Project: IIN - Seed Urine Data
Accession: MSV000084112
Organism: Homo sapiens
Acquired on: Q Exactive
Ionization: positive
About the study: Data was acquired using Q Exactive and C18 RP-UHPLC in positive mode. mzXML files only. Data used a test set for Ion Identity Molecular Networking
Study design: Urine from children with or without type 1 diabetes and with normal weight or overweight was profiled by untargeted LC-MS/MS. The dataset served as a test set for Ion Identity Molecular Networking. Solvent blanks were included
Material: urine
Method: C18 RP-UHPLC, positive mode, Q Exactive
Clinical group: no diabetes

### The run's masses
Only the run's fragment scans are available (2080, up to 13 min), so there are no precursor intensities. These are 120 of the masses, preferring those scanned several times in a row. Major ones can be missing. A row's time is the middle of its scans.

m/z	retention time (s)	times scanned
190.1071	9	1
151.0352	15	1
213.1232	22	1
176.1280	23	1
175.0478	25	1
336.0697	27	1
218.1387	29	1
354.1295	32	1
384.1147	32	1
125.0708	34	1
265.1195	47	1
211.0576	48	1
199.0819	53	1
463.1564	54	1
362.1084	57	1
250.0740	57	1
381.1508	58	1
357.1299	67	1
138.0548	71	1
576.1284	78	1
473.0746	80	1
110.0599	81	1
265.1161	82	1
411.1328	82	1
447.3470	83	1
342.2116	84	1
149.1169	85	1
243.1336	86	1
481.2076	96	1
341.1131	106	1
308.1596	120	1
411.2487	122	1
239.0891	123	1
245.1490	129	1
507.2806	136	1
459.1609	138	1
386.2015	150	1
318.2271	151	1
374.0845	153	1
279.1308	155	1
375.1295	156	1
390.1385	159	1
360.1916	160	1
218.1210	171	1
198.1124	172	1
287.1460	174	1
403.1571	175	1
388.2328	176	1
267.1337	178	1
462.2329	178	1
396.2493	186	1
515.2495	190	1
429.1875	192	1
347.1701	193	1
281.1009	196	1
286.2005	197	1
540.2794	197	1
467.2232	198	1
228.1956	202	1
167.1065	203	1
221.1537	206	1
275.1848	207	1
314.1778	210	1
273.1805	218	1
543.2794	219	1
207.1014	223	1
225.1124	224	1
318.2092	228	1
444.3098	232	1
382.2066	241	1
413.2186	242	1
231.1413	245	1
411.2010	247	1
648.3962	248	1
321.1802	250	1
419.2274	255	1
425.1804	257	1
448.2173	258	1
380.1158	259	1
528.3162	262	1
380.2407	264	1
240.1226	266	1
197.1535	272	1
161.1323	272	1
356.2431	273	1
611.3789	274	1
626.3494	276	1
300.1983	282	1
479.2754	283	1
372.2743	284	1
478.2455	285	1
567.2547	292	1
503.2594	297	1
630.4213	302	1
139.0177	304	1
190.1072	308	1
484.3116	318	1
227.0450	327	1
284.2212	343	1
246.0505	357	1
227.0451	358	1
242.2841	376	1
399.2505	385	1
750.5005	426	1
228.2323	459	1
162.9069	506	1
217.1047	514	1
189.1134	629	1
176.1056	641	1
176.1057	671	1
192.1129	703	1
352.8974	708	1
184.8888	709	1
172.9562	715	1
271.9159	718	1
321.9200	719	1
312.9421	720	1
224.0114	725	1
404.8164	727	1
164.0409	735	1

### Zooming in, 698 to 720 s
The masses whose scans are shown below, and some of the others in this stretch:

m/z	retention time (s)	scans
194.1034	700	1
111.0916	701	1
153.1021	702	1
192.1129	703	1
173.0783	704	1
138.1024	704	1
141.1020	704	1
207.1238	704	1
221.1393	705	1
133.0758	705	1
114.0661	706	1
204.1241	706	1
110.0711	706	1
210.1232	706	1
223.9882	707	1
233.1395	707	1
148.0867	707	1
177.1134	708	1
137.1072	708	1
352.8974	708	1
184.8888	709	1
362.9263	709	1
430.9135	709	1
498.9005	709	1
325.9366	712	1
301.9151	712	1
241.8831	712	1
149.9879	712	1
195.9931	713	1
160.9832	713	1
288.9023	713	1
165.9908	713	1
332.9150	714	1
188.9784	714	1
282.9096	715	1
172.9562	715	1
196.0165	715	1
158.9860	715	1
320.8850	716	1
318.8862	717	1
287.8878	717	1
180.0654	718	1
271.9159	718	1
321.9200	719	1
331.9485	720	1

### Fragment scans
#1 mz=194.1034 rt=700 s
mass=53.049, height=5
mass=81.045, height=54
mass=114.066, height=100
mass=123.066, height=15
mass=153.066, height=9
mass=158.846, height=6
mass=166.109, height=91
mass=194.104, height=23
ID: The ion is C8H12N5O+. Estimated probability 0.96.
Peak assignments:
  194.104: C8H12N5O+ precursor
  166.109: C7H12N5+ (loss of CO)
  123.066: C5H7N4+ (loss of C3H5NO)
  114.066: C4H8N3O+ (loss of C4H4N2)
  81.045: C4H5N2+

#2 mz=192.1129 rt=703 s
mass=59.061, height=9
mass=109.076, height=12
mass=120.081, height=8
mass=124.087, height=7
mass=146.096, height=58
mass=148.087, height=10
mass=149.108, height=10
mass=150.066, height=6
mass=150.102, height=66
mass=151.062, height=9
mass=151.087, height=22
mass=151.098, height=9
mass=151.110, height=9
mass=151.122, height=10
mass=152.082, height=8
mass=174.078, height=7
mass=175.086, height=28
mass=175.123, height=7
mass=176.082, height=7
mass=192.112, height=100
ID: The ion is C10H14N3O+. Estimated probability 0.93.
Peak assignments:
  192.112: C10H14N3O+ precursor
  176.082: C9H10N3O+ (loss of CH4)
  175.086: C10H11N2O+ (loss of NH3)
  152.082: C7H10N3O+ (loss of C3H4)
  151.110: C8H13N3+•
  151.087: C8H11N2O+ (loss of C2H3N)
  150.102: C8H12N3+ (loss of C2H2O)
  150.066: C7H8N3O+ (loss of C3H6)
  149.108: C9H13N2+ (loss of HNCO)
  148.087: C8H10N3+ (loss of C2H4O)
  124.087: C6H10N3+ (loss of C4H4O)
  120.081: C8H10N+ (loss of C2H4N2O)
  109.076: C6H9N2+ (loss of C4H5NO)
  59.061: C2H7N2+

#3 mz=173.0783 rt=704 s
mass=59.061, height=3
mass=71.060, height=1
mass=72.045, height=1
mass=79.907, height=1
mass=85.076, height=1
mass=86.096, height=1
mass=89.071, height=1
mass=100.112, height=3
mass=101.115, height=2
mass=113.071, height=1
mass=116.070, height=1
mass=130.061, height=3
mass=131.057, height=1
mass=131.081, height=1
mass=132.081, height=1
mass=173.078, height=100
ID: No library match. No formula scored well. Fragments with one fitting formula: 131.081 C5H11N2O2+, 116.070 C5H10NO2+, 113.071 C5H9N2O+, 71.060 C3H7N2+.

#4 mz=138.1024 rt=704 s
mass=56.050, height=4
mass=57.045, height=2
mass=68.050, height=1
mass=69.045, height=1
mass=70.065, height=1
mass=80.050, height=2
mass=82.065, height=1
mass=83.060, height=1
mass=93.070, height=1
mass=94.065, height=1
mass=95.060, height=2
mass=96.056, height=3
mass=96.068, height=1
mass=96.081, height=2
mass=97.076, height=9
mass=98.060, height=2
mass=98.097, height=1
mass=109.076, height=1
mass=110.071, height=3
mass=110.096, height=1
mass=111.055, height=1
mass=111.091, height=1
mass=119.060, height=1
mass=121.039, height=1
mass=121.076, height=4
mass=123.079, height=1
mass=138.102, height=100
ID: The ion is C7H12N3+. Estimated probability 1.00.
Peak assignments:
  138.102: C7H12N3+ precursor
  121.076: C7H9N2+ (loss of NH3)
  111.091: C6H11N2+ (loss of HCN)
  110.071: C5H8N3+ (loss of C2H4)
  109.076: C6H9N2+ (loss of CH3N)
  98.097: C6H12N+ (loss of CN2)
  97.076: C5H9N2+ (loss of C2H3N)
  96.081: C6H10N+ (loss of CH2N2)
  96.056: C4H6N3+ (loss of C3H6)
  95.060: C5H7N2+ (loss of C2H5N)
  94.065: C6H8N+ (loss of CH4N2)
  83.060: C4H7N2+ (loss of C3H5N)
  82.065: C5H8N+ (loss of C2H4N2)
  80.050: C5H6N+ (loss of C2H6N2)
  70.065: C4H8N+ (loss of C3H4N2)
  69.045: C3H5N2+ (loss of C4H7N)
  68.050: C4H6N+ (loss of C3H6N2)
  57.045: C2H5N2+ (loss of C5H7N)
  56.050: C3H6N+ (loss of C4H6N2)

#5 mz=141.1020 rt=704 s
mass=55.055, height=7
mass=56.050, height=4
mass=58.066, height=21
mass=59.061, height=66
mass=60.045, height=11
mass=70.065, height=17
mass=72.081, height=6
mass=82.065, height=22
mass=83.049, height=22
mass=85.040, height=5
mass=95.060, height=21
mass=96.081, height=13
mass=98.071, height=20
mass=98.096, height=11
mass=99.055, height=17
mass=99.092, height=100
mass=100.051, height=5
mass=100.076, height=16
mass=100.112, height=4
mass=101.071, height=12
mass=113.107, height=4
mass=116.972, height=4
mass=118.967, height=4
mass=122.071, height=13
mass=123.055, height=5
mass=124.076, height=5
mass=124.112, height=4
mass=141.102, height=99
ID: The ion is C7H13N2O+. Estimated probability 1.00.
Peak assignments:
  141.102: C7H13N2O+ precursor
  124.076: C7H10NO+ (loss of NH3)
  113.107: C6H13N2+ (loss of CO)
  101.071: C4H9N2O+ (loss of C3H4)
  100.076: C5H10NO+ (loss of C2H3N)
  99.092: C5H11N2+ (loss of C2H2O)
  99.055: C4H7N2O+ (loss of C3H6)
  98.096: C6H12N+ (loss of HNCO)
  96.081: C6H10N+ (loss of CH3NO)
  95.060: C5H7N2+ (loss of C2H6O)
  85.040: C3H5N2O+ (loss of C4H8)
  83.049: C5H7O+ (loss of C2H6N2)
  82.065: C5H8N+ (loss of C2H5NO)
  72.081: C4H10N+ (loss of C3H3NO)
  70.065: C4H8N+ (loss of C3H5NO)
  60.045: C2H6NO+ (loss of C5H7N)
  59.061: C2H7N2+ (loss of C5H6O)
  58.066: C3H8N+ (loss of C4H5NO)
  55.055: C4H7+ (loss of C3H6N2O)

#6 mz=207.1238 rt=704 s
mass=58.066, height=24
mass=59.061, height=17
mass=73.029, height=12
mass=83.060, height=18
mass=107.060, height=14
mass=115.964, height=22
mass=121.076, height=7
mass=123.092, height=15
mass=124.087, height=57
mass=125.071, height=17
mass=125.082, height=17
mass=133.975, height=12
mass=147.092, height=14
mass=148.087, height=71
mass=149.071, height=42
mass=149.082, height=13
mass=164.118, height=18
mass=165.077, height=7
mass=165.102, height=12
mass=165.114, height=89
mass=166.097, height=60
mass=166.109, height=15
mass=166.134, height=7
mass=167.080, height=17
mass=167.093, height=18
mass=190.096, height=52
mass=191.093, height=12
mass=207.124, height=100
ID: The ion is C10H15N4O+. Estimated probability 1.00.
Peak assignments:
  207.124: C10H15N4O+ precursor
  191.093: C9H11N4O+ (loss of CH4)
  167.093: C7H11N4O+ (loss of C3H4)
  166.109: C9H14N2O+•
  166.097: C8H12N3O+ (loss of C2H3N)
  165.114: C8H13N4+ (loss of C2H2O)
  165.102: C9H13N2O+ (loss of CH2N2)
  165.077: C7H9N4O+ (loss of C3H6)
  164.118: C9H14N3+ (loss of HNCO)
  149.082: C7H9N4+ (loss of C3H6O)
  149.071: C8H9N2O+ (loss of C2H6N2)
  148.087: C8H10N3+ (loss of C2H5NO)
  147.092: C9H11N2+ (loss of CH4N2O)
  125.082: C5H9N4+ (loss of C5H6O)
  125.071: C6H9N2O+ (loss of C4H6N2)
  124.087: C6H10N3+ (loss of C4H5NO)
  123.092: C7H11N2+ (loss of C3H4N2O)
  121.076: C7H9N2+ (loss of C3H6N2O)
  107.060: C6H7N2+
  83.060: C4H7N2+
  59.061: C2H7N2+
  58.066: C3H8N+

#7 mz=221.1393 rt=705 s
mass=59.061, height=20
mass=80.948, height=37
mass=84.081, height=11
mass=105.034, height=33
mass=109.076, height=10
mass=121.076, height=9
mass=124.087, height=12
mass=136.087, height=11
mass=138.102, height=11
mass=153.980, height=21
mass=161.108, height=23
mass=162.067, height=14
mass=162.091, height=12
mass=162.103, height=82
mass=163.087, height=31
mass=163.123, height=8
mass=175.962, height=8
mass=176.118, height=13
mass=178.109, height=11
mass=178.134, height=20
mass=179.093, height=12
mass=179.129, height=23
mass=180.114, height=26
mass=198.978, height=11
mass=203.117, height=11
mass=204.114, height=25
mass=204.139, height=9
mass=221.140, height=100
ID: The ion is C11H17N4O+. Another ion of the same compound would help confirm this. Estimated probability 0.96.
Peak assignments:
  221.140: C11H17N4O+ precursor
  204.114: C11H14N3O+ (loss of NH3)
  180.114: C9H14N3O+ (loss of C2H3N)
  179.129: C9H15N4+ (loss of C2H2O)
  179.093: C8H11N4O+ (loss of C3H6)
  178.134: C10H16N3+ (loss of HNCO)
  178.109: C10H14N2O+•
  176.118: C10H14N3+ (loss of CH3NO)
  163.123: C10H15N2+ (loss of CH2N2O)
  163.087: C9H11N2O+ (loss of C2H6N2)
  162.103: C9H12N3+ (loss of C2H5NO)
  162.091: C10H12NO+ (loss of CH5N3)
  161.108: C10H13N2+ (loss of CH4N2O)
  138.102: C7H12N3+ (loss of C4H5NO)
  136.087: C7H10N3+ (loss of C4H7NO)
  124.087: C6H10N3+ (loss of C5H7NO)
  121.076: C7H9N2+
  109.076: C6H9N2+
  105.034: C7H5O+
  84.081: C5H10N+
  59.061: C2H7N2+

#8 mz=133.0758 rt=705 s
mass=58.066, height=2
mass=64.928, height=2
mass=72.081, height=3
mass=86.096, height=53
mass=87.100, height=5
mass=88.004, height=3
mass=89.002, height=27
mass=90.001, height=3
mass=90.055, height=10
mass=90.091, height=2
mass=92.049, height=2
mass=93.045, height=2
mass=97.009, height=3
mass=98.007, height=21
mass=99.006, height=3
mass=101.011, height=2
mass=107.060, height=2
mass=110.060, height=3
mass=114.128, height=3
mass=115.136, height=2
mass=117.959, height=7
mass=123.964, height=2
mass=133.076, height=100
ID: The ion is C8H9N2+. Another ion of the same compound would help confirm this.

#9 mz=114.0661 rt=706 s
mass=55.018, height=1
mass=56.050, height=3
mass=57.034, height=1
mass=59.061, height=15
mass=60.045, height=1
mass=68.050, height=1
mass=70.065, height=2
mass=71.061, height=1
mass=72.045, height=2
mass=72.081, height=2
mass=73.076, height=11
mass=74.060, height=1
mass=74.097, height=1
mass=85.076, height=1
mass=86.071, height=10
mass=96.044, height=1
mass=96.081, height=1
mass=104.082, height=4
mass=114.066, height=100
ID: Ion formula probably C4H8N3O+. Estimated probability 0.53.
Peak assignments:
  114.066: C4H8N3O+ precursor
  86.071: C3H8N3+ (loss of CO)
  74.060: C3H8NO+ (loss of CN2)
  72.045: C3H6NO+ (loss of CH2N2)
  71.061: C3H7N2+ (loss of HNCO)
  60.045: C2H6NO+ (loss of C2H2N2)
  59.061: C2H7N2+ (loss of C2HNO)
  57.034: C3H5O+ (loss of CH3N3)
  56.050: C3H6N+ (loss of CH2N2O)
  55.018: C3H3O+ (loss of CH5N3)

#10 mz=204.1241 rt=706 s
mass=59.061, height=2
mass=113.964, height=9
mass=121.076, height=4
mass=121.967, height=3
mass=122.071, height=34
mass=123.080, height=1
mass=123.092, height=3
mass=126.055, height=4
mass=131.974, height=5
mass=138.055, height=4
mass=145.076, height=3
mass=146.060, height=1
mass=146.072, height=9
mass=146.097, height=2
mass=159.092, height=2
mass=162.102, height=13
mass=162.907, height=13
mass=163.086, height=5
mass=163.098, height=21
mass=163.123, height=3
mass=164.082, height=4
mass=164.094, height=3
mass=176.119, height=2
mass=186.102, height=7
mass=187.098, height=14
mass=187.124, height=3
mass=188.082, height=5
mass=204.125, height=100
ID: The ion is C10H14N5+. Estimated probability 0.99.
Peak assignments:
  204.125: C10H14N5+ precursor
  187.098: C10H11N4+ (loss of NH3)
  163.098: C8H11N4+ (loss of C2H3N)
  162.102: C9H12N3+ (loss of CH2N2)
  146.072: C8H8N3+ (loss of C2H6N2)
  145.076: C9H9N2+ (loss of CH5N3)
  123.092: C7H11N2+ (loss of C3H3N3)
  122.071: C6H8N3+ (loss of C4H6N2)
  121.076: C7H9N2+ (loss of C3H5N3)
  59.061: C2H7N2+

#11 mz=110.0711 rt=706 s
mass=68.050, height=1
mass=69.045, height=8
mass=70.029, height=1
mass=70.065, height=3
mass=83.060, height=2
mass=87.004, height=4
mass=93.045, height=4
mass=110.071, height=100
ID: The ion is C5H8N3+. Estimated probability 1.00.
Peak assignments:
  110.071: C5H8N3+ precursor
  93.045: C5H5N2+ (loss of NH3)
  83.060: C4H7N2+ (loss of HCN)
  70.065: C4H8N+ (loss of CN2)
  69.045: C3H5N2+ (loss of C2H3N)
  68.050: C4H6N+ (loss of CH2N2)

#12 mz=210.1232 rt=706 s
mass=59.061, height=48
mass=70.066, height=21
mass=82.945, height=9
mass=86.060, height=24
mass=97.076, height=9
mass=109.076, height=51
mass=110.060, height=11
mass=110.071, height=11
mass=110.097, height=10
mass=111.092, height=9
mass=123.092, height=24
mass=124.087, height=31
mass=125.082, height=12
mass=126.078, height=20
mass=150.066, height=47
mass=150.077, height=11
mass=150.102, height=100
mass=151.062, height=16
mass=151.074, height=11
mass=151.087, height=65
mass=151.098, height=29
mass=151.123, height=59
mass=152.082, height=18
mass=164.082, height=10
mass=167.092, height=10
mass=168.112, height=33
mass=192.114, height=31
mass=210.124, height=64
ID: Ion C10H16N3O2+, likely [M+H]+ of C10H15N3O2; structure open. Estimated probability 0.75.
Peak assignments:
  210.124: C10H16N3O2+ precursor
  192.114: C10H14N3O+ (loss of H2O)
  168.112: C8H14N3O+ (loss of C2H2O)
  164.082: C8H10N3O+ (loss of C2H6O)
  152.082: C7H10N3O+ (loss of C3H6O)
  151.123: C9H15N2+ (loss of CHNO2)
  151.087: C8H11N2O+ (loss of C2H5NO)
  151.074: C7H9N3O+•
  150.102: C8H12N3+ (loss of C2H4O2)
  150.066: C7H8N3O+ (loss of C3H8O)
  124.087: C6H10N3+ (loss of C4H6O2)
  123.092: C7H11N2+ (loss of C3H5NO2)
  111.092: C6H11N2+ (loss of C4H5NO2)
  110.097: C7H12N+
  110.071: C5H8N3+
  110.060: C6H8NO+
  109.076: C6H9N2+
  97.076: C5H9N2+
  86.060: C4H8NO+
  70.066: C4H8N+
  59.061: C2H7N2+

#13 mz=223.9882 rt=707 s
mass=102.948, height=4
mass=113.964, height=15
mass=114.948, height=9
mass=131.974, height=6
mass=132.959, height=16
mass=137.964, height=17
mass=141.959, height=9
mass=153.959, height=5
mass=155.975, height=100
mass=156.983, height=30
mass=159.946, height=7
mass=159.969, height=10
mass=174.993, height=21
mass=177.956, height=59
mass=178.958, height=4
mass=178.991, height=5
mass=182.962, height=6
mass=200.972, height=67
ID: Likely inorganic or metal-containing ion. Estimated probability 0.80.

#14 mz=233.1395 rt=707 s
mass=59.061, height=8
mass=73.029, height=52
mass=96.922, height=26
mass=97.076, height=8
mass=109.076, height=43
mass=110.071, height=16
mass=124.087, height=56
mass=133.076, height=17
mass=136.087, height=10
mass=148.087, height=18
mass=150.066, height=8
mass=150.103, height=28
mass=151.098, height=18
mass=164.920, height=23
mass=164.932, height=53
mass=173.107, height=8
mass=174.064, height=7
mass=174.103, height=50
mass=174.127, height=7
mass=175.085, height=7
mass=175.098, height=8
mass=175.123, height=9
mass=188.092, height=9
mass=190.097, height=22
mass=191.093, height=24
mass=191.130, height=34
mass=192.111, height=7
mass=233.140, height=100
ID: The ion is C12H17N4O+. Another ion of the same compound would help confirm this. Estimated probability 0.90.
Peak assignments:
  233.140: C12H17N4O+ precursor
  191.130: C10H15N4+ (loss of C2H2O)
  191.093: C9H11N4O+ (loss of C3H6)
  190.097: C10H12N3O+ (loss of C2H5N)
  175.123: C11H15N2+ (loss of CH2N2O)
  175.098: C9H11N4+ (loss of C3H6O)
  174.103: C10H12N3+ (loss of C2H5NO)
  173.107: C11H13N2+ (loss of CH4N2O)
  151.098: C7H11N4+ (loss of C5H6O)
  150.103: C8H12N3+ (loss of C4H5NO)
  150.066: C7H8N3O+ (loss of C5H9N)
  148.087: C8H10N3+ (loss of C4H7NO)
  136.087: C7H10N3+ (loss of C5H7NO)
  133.076: C8H9N2+
  124.087: C6H10N3+
  110.071: C5H8N3+
  109.076: C6H9N2+
  97.076: C5H9N2+
  59.061: C2H7N2+

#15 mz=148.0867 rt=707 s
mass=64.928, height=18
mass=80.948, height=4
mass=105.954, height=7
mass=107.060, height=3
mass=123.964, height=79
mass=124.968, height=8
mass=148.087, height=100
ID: Ion formula probably C8H10N3+. Possibly formed in the source.

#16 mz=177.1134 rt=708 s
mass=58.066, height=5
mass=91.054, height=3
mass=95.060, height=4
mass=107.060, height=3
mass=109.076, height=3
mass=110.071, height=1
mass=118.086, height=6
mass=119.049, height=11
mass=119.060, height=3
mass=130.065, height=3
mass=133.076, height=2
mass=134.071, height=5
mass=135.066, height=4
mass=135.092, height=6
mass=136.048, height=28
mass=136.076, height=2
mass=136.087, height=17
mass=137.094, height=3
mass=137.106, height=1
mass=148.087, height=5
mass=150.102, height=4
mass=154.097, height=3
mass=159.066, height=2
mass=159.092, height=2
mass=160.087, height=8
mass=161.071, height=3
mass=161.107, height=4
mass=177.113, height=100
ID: Ion formula probably C9H13N4+. Estimated probability 0.78.
Peak assignments:
  177.113: C9H13N4+ precursor
  160.087: C9H10N3+ (loss of NH3)
  150.102: C8H12N3+ (loss of HCN)
  148.087: C8H10N3+ (loss of CH3N)
  137.094: C7H11N3+•
  136.087: C7H10N3+ (loss of C2H3N)
  135.092: C8H11N2+ (loss of CH2N2)
  135.066: C6H7N4+ (loss of C3H6)
  134.071: C7H8N3+ (loss of C2H5N)
  133.076: C8H9N2+ (loss of CH4N2)
  119.060: C7H7N2+ (loss of C2H6N2)
  110.071: C5H8N3+ (loss of C4H5N)
  109.076: C6H9N2+ (loss of C3H4N2)
  107.060: C6H7N2+ (loss of C3H6N2)
  95.060: C5H7N2+ (loss of C4H6N2)
  91.054: C7H7+ (loss of C2H6N4)
  58.066: C3H8N+

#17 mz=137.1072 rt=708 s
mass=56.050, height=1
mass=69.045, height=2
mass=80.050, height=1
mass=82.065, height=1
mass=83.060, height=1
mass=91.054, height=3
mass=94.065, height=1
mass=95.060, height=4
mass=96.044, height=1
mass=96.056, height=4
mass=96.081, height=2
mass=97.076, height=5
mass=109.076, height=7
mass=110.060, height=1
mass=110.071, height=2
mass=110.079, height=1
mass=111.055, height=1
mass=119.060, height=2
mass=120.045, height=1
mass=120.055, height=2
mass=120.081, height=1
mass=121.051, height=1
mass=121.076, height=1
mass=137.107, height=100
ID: The ion is C8H13N2+. Estimated probability 1.00.
Peak assignments:
  137.107: C8H13N2+ precursor
  121.076: C7H9N2+ (loss of CH4)
  120.081: C8H10N+ (loss of NH3)
  109.076: C6H9N2+ (loss of C2H4)
  97.076: C5H9N2+ (loss of C3H4)
  96.081: C6H10N+ (loss of C2H3N)
  95.060: C5H7N2+ (loss of C3H6)
  94.065: C6H8N+ (loss of C2H5N)
  91.054: C7H7+ (loss of CH6N2)
  83.060: C4H7N2+ (loss of C4H6)
  82.065: C5H8N+ (loss of C3H5N)
  80.050: C5H6N+ (loss of C3H7N)
  69.045: C3H5N2+ (loss of C5H8)
  56.050: C3H6N+ (loss of C5H7N)

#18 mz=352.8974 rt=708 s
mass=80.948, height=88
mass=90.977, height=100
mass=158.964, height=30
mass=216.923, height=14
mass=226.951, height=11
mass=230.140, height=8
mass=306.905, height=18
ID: Likely inorganic or metal-containing ion. Estimated probability 0.80.

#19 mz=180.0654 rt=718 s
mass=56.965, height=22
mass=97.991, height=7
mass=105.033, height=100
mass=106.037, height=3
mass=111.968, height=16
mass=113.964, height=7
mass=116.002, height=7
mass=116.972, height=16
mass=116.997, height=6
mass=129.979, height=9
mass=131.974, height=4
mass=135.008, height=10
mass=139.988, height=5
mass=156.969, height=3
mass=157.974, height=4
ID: The ion is C9H10NO3+. Estimated probability 1.00. Likely class: Benzene and substituted derivatives.
Peak assignments:
  105.033: C7H5O+ (loss of C2H5NO2)

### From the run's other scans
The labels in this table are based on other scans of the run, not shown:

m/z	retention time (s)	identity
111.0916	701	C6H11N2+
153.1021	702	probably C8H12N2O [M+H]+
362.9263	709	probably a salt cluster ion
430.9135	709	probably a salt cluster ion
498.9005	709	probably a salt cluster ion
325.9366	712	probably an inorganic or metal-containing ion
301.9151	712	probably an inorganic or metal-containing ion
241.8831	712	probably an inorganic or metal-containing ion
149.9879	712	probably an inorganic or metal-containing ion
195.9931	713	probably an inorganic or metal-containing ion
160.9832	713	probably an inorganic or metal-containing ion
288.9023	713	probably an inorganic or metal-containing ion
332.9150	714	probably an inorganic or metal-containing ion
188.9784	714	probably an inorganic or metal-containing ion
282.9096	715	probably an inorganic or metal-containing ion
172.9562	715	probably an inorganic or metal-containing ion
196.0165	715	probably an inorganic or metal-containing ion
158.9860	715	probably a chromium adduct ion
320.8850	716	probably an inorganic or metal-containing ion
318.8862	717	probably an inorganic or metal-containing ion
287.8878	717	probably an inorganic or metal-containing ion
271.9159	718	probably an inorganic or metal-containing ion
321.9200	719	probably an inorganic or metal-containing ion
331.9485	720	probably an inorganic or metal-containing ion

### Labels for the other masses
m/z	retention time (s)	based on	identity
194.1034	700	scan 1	C8H12N5O+
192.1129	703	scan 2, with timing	probably [M+H-H2O]+ of the molecule that gives 210.1232 (C10H15N3O2)
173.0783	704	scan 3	unknown
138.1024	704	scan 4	C7H12N3+
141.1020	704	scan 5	C7H13N2O+
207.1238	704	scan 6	C10H15N4O+
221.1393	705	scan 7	probably C11H17N4O+
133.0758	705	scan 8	probably C8H9N2+
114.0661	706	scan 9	tentatively C4H8N3O+
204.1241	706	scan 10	C10H14N5+
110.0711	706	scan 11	C5H8N3+
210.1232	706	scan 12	probably C10H15N3O2 [M+H]+
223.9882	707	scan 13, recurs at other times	probably an inorganic or metal-containing ion (perhaps background, or a peak's tail)
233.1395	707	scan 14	probably C12H17N4O+
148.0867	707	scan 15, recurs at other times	tentatively C8H10N3+ (perhaps background, or a peak's tail)
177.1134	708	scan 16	tentatively C9H13N4+
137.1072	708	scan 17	C8H13N2+
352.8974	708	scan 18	probably an inorganic or metal-containing ion
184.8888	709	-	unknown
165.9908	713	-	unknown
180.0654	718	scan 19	C9H10NO3+

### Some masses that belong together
- At 706 s, 2 masses probably come from one molecule, C10H15N3O2: 210.1232 [M+H]+ and 192.1129 [M+H-H2O]+.